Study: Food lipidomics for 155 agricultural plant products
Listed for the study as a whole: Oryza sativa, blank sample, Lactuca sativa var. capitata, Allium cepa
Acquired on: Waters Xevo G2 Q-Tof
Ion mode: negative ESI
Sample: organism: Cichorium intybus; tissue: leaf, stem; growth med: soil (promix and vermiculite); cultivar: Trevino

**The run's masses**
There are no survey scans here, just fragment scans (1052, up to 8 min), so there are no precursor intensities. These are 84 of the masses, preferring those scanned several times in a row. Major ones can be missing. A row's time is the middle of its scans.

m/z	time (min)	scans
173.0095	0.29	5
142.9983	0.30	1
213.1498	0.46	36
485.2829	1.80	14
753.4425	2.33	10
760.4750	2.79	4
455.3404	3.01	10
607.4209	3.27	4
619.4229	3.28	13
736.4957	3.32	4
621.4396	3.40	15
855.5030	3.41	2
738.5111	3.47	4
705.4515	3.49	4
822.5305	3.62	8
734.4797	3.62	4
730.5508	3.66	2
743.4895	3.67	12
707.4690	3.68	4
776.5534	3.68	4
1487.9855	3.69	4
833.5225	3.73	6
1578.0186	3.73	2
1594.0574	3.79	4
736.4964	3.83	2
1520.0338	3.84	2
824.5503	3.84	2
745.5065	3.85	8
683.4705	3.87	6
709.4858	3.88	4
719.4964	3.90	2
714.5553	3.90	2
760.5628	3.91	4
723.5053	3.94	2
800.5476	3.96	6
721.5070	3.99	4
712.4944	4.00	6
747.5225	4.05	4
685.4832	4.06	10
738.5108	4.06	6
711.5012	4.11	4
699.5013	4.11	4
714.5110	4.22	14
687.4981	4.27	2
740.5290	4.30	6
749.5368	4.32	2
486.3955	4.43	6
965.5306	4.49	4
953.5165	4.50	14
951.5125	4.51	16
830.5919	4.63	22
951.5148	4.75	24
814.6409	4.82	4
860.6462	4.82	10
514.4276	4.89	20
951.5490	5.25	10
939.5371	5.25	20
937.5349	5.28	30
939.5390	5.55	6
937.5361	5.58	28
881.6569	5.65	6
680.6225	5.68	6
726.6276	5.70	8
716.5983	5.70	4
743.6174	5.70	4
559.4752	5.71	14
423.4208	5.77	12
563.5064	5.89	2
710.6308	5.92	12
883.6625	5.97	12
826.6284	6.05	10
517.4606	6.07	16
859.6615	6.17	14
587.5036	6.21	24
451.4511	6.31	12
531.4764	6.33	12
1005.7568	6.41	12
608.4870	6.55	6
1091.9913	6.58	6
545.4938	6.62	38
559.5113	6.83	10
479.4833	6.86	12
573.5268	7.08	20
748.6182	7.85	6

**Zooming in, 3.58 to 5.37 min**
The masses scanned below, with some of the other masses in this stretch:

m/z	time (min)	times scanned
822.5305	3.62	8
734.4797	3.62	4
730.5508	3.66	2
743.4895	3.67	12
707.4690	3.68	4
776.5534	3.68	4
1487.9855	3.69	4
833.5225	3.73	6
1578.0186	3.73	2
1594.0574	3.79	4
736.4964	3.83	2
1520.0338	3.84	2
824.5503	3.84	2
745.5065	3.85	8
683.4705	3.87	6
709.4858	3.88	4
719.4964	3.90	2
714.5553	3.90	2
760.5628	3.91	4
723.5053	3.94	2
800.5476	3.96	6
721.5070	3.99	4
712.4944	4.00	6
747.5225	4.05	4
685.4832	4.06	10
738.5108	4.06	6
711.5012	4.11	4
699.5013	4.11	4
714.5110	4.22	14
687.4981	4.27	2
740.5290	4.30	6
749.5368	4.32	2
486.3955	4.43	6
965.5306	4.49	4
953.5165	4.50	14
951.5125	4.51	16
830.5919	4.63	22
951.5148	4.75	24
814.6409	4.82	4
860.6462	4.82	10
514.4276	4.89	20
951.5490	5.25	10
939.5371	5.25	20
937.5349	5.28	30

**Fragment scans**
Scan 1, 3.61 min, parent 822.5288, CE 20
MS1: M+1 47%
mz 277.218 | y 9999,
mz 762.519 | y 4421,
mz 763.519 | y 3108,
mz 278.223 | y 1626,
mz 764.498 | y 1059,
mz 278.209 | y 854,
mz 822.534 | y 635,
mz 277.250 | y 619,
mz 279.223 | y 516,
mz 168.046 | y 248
A weak lead: PC 36:6, C44H76NO8P, [M+HCOO]-. Confidence 0.60.
Peaks:
822.534: C45H77NO10P- (precursor)
277.218: C18H29O2-

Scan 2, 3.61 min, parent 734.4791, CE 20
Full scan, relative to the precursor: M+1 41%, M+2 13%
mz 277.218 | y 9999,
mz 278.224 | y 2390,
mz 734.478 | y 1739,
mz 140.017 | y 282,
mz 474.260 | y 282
Probably PE 36:6, C41H70NO8P, as [M-H]-. Confidence 0.87.
Peaks:
734.478: C41H69NO8P- (precursor)
277.218: C18H29O2-

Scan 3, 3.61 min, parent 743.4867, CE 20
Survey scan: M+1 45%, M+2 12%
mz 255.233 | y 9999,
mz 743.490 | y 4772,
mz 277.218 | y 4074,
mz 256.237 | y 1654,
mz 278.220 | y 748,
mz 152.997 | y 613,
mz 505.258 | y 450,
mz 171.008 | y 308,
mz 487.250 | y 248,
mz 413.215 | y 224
Level 3: PG 16:0_18:3 | C40H73O10P | [M-H]-. Double-bond positions are not determined.
Peaks:
743.490: C40H72O10P- (precursor)
505.258: C24H42O9P-
277.218: C18H29O2-
255.233: C16H31O2-
152.997: C3H6O5P-

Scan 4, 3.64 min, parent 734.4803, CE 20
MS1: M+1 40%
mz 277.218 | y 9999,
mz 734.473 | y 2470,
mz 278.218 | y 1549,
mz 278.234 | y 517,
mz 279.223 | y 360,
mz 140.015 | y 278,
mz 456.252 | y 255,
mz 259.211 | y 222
Probably PE 36:6, C41H70NO8P, as [M-H]-. Confidence 0.86.
Peaks:
734.473: C41H69NO8P- (precursor)
278.234: C14H32NO4-
277.218: C18H29O2-

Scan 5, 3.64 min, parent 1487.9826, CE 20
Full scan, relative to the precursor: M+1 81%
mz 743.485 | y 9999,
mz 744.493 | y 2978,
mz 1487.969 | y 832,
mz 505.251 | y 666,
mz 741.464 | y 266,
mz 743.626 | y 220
Appears at about the same time as scan 3, and together they fit one molecule, C40H73O10P, as [M-H]- there and [2M-H]- here. The ion is then C80H145O20P2-.

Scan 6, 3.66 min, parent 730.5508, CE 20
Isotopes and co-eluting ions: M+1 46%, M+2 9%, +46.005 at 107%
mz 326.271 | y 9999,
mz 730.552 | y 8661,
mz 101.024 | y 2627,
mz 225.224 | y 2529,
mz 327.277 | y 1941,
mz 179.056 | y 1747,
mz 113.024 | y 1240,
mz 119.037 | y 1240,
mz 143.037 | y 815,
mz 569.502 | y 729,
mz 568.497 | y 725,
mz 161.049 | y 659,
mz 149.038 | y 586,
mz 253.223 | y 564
C40H76NO10-; most likely C40H77NO10 as [M-H]-. No structure assigned. Confidence 0.95.
Peaks:
730.552: C40H76NO10- (precursor)
568.497: C34H66NO5-
326.271: C19H36NO3-
225.224: C15H29O-
179.056: C6H11O6-
113.024: C5H5O3-
101.024: C4H5O3-

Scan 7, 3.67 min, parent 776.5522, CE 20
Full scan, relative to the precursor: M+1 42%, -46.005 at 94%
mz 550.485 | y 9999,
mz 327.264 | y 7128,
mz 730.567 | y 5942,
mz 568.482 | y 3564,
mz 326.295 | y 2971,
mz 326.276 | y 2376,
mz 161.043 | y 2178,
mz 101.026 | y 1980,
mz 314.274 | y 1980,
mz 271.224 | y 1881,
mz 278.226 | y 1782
Appears at about the same time as scan 6, and together they fit one molecule, C40H77NO10, as [M-H]- there and [M+HCOO]- here. That would make the ion C41H78NO12-.

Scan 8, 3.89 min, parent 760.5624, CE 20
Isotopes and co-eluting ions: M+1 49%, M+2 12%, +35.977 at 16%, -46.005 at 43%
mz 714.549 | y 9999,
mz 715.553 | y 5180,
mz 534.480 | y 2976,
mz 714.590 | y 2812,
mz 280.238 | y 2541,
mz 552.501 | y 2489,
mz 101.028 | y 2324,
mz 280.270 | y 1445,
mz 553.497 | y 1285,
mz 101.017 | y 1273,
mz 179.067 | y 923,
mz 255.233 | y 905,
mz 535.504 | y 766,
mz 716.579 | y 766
Composition C41H78NO11-; not identified further. Confidence 0.98. Likely class: Sphingolipids.
Peaks:
714.549: C40H76NO9- (CH2O2 lost)
553.497: C38H65O2-
552.501: C34H66NO4-
255.233: C16H31O2-

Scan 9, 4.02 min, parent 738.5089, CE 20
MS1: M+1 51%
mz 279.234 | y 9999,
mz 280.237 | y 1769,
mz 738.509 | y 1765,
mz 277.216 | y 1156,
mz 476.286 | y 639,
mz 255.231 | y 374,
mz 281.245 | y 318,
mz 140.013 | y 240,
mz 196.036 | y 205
PE 18:2_18:2, C41H74NO8P, [M-H]-; phosphatidylethanolamine by its class-specific fragments.
Peaks:
738.509: C41H73NO8P- (precursor)
279.234: C18H31O2-
277.216: C18H29O2-

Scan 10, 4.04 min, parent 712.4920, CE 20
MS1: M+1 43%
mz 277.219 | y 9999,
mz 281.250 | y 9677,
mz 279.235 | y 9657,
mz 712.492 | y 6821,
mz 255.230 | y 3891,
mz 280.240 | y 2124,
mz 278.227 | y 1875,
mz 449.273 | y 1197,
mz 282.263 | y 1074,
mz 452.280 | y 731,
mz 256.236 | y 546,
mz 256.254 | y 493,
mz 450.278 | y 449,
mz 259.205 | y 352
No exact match. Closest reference: PE 36:4 ([M-H]- 738.5079), shifted by -26.0157 (-C2H2). That gives C39H72NO8P ([M-H]-). The link is tentative.
Peaks:
712.492: C39H71NO8P- (precursor)
452.280: C21H43NO7P-
281.250: C18H33O2-
279.235: C18H31O2-
277.219: C18H29O2-

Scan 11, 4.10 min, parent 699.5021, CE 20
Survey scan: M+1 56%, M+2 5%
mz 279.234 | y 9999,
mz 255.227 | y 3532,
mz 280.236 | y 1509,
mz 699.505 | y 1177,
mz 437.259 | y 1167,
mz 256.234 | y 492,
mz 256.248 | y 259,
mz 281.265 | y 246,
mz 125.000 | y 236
Tentative composition C39H72O8P-. Another ion of the same compound would help confirm this. Confidence 0.79.
Peaks:
699.505: C39H72O8P- (precursor)
279.234: C18H31O2-

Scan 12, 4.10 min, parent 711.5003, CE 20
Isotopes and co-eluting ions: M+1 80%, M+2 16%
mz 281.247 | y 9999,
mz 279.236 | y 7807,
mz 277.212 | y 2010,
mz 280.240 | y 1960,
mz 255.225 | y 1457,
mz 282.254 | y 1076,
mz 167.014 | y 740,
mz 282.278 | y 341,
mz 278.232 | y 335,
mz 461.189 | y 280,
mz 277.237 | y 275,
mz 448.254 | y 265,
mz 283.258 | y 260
C40H72O8P-; most likely C40H73O8P as [M-H]-. No structure assigned. Confidence 0.95. Likely class: Glycerophospholipids.
Peaks:
281.247: C18H33O2-
279.236: C18H31O2-
Possible structures for C40H73O8P [M-H]- (probability):
CCCCCC=CCC=CCCCCCCCC(=O)OCC(COP(=O)(O)OC)OC(=O)CCCCCCCC=CCCCCCCCC (in silico) (0.10)
CCCCCC=CCC=CCCCCCCCCCC(=O)OC(COC(=O)CCCCCCCC=CCCCCCC)COP(=O)(O)OC (0.04)
CCCCCC=CCC=CCCCCCCCC(=O)OC(COC(=O)CCCCCCCC=CCCCCCCC)COP(=O)(O)OCC (0.03)
other (0.83)

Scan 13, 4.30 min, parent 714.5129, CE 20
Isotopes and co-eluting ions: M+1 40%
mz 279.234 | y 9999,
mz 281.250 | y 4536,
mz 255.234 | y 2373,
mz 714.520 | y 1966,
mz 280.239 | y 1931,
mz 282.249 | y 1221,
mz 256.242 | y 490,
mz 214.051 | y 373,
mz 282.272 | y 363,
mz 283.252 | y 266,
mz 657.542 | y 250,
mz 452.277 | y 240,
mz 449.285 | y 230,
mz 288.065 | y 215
[M-H]- of PE 16:0_18:2, C39H74NO8P (rule-based lipid annotation). Double-bond positions are not determined.
Peaks:
281.250: C18H33O2-
279.234: C18H31O2-
255.234: C16H31O2-

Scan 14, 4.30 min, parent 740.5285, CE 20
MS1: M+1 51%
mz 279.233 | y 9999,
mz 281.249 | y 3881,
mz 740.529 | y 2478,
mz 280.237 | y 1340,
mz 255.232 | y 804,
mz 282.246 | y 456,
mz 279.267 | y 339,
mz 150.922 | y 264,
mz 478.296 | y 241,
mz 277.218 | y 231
Level 3: PE 18:1_18:2 | C41H76NO8P | [M-H]-.
Peaks:
740.529: C41H75NO8P- (precursor)
282.246: C17H32NO2-
281.249: C18H33O2-
279.233: C18H31O2-
255.232: C16H31O2-

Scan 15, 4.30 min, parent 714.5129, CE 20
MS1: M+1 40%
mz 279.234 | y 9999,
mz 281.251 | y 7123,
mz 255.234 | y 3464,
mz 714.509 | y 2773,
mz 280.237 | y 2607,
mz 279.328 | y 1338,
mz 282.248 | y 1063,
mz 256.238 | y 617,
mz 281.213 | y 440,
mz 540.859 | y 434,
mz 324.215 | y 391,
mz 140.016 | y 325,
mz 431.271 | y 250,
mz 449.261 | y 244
C39H73NO8P-; most likely C39H74NO8P as [M-H]-. No structure assigned. Confidence 0.94. Likely class: Glycerophospholipids.
Peaks:
714.509: C39H73NO8P- (precursor)
281.251: C18H33O2-
281.213: C17H29O3-
279.234: C18H31O2-
255.234: C16H31O2-

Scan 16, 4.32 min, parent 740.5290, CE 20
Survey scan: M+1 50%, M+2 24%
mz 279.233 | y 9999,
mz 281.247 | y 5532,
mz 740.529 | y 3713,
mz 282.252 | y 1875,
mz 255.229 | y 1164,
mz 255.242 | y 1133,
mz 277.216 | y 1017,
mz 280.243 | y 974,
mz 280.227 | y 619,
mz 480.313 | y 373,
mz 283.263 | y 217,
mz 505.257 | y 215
C41H75NO8P-; most likely C41H76NO8P as [M-H]-. No structure assigned. Confidence 0.96. Likely class: Glycerophospholipids.
Peaks:
740.529: C41H75NO8P- (precursor)
281.247: C18H33O2-
280.227: C17H30NO2-
279.233: C18H31O2-
277.216: C18H29O2-

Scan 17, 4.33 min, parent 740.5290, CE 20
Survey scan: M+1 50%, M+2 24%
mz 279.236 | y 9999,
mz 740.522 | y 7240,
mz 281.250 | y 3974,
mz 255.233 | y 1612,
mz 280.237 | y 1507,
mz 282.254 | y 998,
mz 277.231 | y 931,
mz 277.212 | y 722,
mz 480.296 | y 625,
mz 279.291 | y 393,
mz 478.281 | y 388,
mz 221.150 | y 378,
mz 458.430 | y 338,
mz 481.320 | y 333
Composition C41H75NO8P-; not identified further. Confidence 0.97. Likely class: Glycerophospholipids.
Peaks:
740.522: C41H75NO8P- (precursor)
281.250: C18H33O2-
279.236: C18H31O2-
255.233: C16H31O2-

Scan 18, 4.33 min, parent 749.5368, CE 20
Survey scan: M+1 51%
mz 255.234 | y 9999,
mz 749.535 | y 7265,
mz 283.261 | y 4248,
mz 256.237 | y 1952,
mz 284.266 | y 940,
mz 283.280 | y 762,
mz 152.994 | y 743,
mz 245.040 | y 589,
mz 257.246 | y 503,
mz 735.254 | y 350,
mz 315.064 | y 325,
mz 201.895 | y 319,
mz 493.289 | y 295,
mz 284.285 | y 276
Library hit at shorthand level: PG 34:0 | C40H79O10P | [M-H]-. Only the total of carbons and double bonds is known. Class: phosphatidylglycerol (or its isomer BMP).
Peaks:
749.535: C40H78O10P- (precursor)
255.234: C16H31O2-

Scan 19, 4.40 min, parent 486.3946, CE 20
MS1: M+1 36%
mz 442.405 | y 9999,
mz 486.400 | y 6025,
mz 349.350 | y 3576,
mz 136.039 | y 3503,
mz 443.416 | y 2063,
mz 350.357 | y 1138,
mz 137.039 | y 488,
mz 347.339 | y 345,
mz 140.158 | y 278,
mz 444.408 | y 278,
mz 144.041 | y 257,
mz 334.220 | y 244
Composition C31H52NO3-; not identified further. Confidence 0.99. Likely class: Benzene and substituted derivatives.
Peaks:
486.400: C31H52NO3- (precursor)
442.405: C30H52NO- (CO2 lost)
349.350: C24H45O-
136.039: C7H6NO2-

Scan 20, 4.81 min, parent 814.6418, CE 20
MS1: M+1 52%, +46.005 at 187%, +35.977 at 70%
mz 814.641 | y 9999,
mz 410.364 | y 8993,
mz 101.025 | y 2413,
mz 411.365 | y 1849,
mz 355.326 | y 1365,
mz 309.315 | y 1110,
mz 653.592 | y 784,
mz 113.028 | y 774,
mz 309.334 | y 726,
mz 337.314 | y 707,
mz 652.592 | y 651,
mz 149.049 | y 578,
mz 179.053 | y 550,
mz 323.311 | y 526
A weak lead: HexCer 40:1;O4, C46H89NO10, [M-H]-. Confidence 0.64.
Peaks:
814.641: C46H88NO10- (precursor)
653.592: C44H77O3-
652.592: C40H78NO5-
410.364: C25H48NO3-
337.314: C22H41O2-
309.315: C21H41O-
101.025: C4H5O3-

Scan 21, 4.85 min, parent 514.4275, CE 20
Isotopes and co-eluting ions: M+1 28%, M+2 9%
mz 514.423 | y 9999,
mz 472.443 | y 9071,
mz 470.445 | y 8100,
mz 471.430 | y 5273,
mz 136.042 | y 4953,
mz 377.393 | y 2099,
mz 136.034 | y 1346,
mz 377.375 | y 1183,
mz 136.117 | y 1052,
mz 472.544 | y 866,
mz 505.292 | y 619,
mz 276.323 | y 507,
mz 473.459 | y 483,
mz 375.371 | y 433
Composition C33H56NO3-; not identified further. This scan alone may not settle the call. Some main peaks are unassigned, so the spectrum may be mixed.

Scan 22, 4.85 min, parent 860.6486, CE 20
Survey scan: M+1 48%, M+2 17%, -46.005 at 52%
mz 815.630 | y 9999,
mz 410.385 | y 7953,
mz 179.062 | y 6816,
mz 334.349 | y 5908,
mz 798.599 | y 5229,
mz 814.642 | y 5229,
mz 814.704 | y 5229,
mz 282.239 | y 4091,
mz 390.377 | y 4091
Comes out with scan 20, and together they fit one molecule, C46H89NO10, as [M-H]- there and [M+HCOO]- here. That would make the ion C47H90NO12-.

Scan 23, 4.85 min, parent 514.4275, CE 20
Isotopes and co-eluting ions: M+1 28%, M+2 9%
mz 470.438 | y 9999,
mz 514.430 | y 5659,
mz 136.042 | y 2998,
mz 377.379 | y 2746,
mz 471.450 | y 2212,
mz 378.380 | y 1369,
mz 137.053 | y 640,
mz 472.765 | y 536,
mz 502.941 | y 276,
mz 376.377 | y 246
Precursor loses CO2 to 470.438. Candidate ion formulas, none certain: C33H56NO3- 0.75. Top candidate: [M-H]- of C33H57NO3. Under C33H56NO3-: assigned ions: 470.438 C32H56NO-, 377.379 C26H49O-, 136.042 C7H6NO2-. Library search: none.

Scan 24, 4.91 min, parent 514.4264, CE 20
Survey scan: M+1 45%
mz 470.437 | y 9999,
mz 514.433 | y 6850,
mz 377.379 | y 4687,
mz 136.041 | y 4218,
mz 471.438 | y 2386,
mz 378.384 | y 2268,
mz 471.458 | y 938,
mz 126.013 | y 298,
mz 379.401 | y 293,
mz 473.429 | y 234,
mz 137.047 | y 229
Precursor loses CO2 to 470.437. Candidate ion formulas, none certain: C33H56NO3- 0.43. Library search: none.

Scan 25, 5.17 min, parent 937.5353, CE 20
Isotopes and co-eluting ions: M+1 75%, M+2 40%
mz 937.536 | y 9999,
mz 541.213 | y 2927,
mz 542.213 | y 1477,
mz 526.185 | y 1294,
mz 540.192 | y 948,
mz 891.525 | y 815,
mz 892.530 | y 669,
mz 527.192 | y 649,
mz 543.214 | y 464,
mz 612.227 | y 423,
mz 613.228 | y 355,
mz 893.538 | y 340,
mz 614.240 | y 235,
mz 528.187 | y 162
Precursor loses CO2 to 893.538, CH2O2 to 891.525. No formula scored well. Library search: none.

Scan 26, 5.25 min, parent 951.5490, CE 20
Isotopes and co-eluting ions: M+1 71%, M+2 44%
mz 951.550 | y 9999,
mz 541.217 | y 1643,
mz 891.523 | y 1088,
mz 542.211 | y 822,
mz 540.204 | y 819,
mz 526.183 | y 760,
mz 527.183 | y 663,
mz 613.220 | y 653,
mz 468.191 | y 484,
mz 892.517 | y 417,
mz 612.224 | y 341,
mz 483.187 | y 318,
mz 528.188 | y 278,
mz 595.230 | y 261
Precursor loses C2H4O2 to 891.523. No formula scored well. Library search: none.

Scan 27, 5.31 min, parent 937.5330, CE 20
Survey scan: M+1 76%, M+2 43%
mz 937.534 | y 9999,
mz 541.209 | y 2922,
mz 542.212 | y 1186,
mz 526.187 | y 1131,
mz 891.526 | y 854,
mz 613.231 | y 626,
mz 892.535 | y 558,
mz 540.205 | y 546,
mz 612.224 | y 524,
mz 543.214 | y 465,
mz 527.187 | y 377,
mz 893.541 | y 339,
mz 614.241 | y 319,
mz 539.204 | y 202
Precursor loses CO2 to 893.541, CH2O2 to 891.526. No formula scored well. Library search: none.

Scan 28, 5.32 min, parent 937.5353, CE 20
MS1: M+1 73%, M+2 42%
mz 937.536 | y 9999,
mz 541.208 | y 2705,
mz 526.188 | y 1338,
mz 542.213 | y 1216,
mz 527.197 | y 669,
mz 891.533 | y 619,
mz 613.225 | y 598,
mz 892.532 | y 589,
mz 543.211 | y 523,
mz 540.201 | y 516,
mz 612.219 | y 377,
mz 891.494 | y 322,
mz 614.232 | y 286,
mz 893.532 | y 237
Precursor loses CH2O2 to 891.533, C2H6O to 891.494. No formula scored well. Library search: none.

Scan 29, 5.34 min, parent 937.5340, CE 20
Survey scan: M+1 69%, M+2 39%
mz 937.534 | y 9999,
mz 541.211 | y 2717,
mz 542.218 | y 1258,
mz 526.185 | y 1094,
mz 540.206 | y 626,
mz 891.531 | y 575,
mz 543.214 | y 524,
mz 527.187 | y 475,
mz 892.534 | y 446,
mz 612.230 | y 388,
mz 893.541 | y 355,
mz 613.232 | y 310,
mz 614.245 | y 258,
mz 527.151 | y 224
Precursor loses CO2 to 893.541, CH2O2 to 891.531. No formula scored well. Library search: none.

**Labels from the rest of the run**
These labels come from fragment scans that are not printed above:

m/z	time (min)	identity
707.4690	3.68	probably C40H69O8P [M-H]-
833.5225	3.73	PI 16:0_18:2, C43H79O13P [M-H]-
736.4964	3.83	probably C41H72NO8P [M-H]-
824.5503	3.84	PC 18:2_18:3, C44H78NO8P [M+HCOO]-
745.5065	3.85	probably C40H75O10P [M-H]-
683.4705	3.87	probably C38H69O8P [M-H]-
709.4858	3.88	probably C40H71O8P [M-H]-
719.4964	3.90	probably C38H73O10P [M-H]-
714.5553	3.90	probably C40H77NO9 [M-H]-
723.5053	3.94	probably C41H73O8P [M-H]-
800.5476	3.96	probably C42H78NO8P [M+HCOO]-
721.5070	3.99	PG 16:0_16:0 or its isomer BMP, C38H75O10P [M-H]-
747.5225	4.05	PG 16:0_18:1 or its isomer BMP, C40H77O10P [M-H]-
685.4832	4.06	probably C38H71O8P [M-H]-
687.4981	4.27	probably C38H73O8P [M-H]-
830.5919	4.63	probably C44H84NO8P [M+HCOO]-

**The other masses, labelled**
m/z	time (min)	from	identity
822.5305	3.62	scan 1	tentatively PC 36:6, C44H76NO8P [M+HCOO]-
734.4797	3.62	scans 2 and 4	likely PE 36:6, C41H70NO8P [M-H]-
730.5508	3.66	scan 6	probably C40H77NO10 [M-H]-
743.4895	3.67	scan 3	PG 16:0_18:3 or its isomer BMP, C40H73O10P [M-H]-
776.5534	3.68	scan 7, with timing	probably [M+HCOO]- of the molecule that gives 730.5508 (C40H77NO10)
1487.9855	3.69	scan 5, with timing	probably [2M-H]- of the molecule that gives 743.4895 (PG 16:0_18:3 or its isomer BMP)
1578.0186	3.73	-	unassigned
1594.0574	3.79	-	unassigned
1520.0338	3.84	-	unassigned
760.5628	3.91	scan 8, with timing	probably [M+HCOO]- of the molecule that gives 714.5553 (C40H77NO9)
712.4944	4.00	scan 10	probably C39H72NO8P [M-H]-
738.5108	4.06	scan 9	PE 18:2_18:2, C41H74NO8P [M-H]-
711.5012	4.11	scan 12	probably C40H73O8P [M-H]-
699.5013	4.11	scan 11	tentatively C39H72O8P-
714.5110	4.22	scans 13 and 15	PE 16:0_18:2, C39H74NO8P [M-H]-
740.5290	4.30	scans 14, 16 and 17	PE 18:1_18:2, C41H76NO8P [M-H]-
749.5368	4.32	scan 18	putatively PG 34:0 or its isomer BMP, C40H79O10P [M-H]-
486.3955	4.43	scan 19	C31H52NO3-
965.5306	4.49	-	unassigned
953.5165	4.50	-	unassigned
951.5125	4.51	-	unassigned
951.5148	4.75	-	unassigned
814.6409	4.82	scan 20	tentatively HexCer 40:1;O4, C46H89NO10 [M-H]-
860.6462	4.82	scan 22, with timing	probably [M+HCOO]- of the molecule that gives 814.6409 (tentatively HexCer 40:1;O4)
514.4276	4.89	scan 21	probably C33H56NO3- (the spectrum may be mixed)
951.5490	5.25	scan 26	unassigned
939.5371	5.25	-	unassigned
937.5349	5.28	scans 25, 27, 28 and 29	unassigned

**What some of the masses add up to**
- At 3.66 min, 2 masses probably come from one molecule, C40H77NO10: 730.5508 [M-H]- and 776.5534 [M+HCOO]-.
- At 3.67 min, 2 masses probably come from one molecule, PG 16:0_18:3 or its isomer BMP (C40H73O10P): 743.4895 [M-H]- and 1487.9855 [2M-H]-.
- At 3.90 min, 2 masses probably come from one molecule, C40H77NO9: 714.5553 [M-H]- and 760.5628 [M+HCOO]-.
- At 4.82 min, 2 masses probably come from one molecule, tentatively HexCer 40:1;O4 (C46H89NO10): 814.6409 [M-H]- and 860.6462 [M+HCOO]-.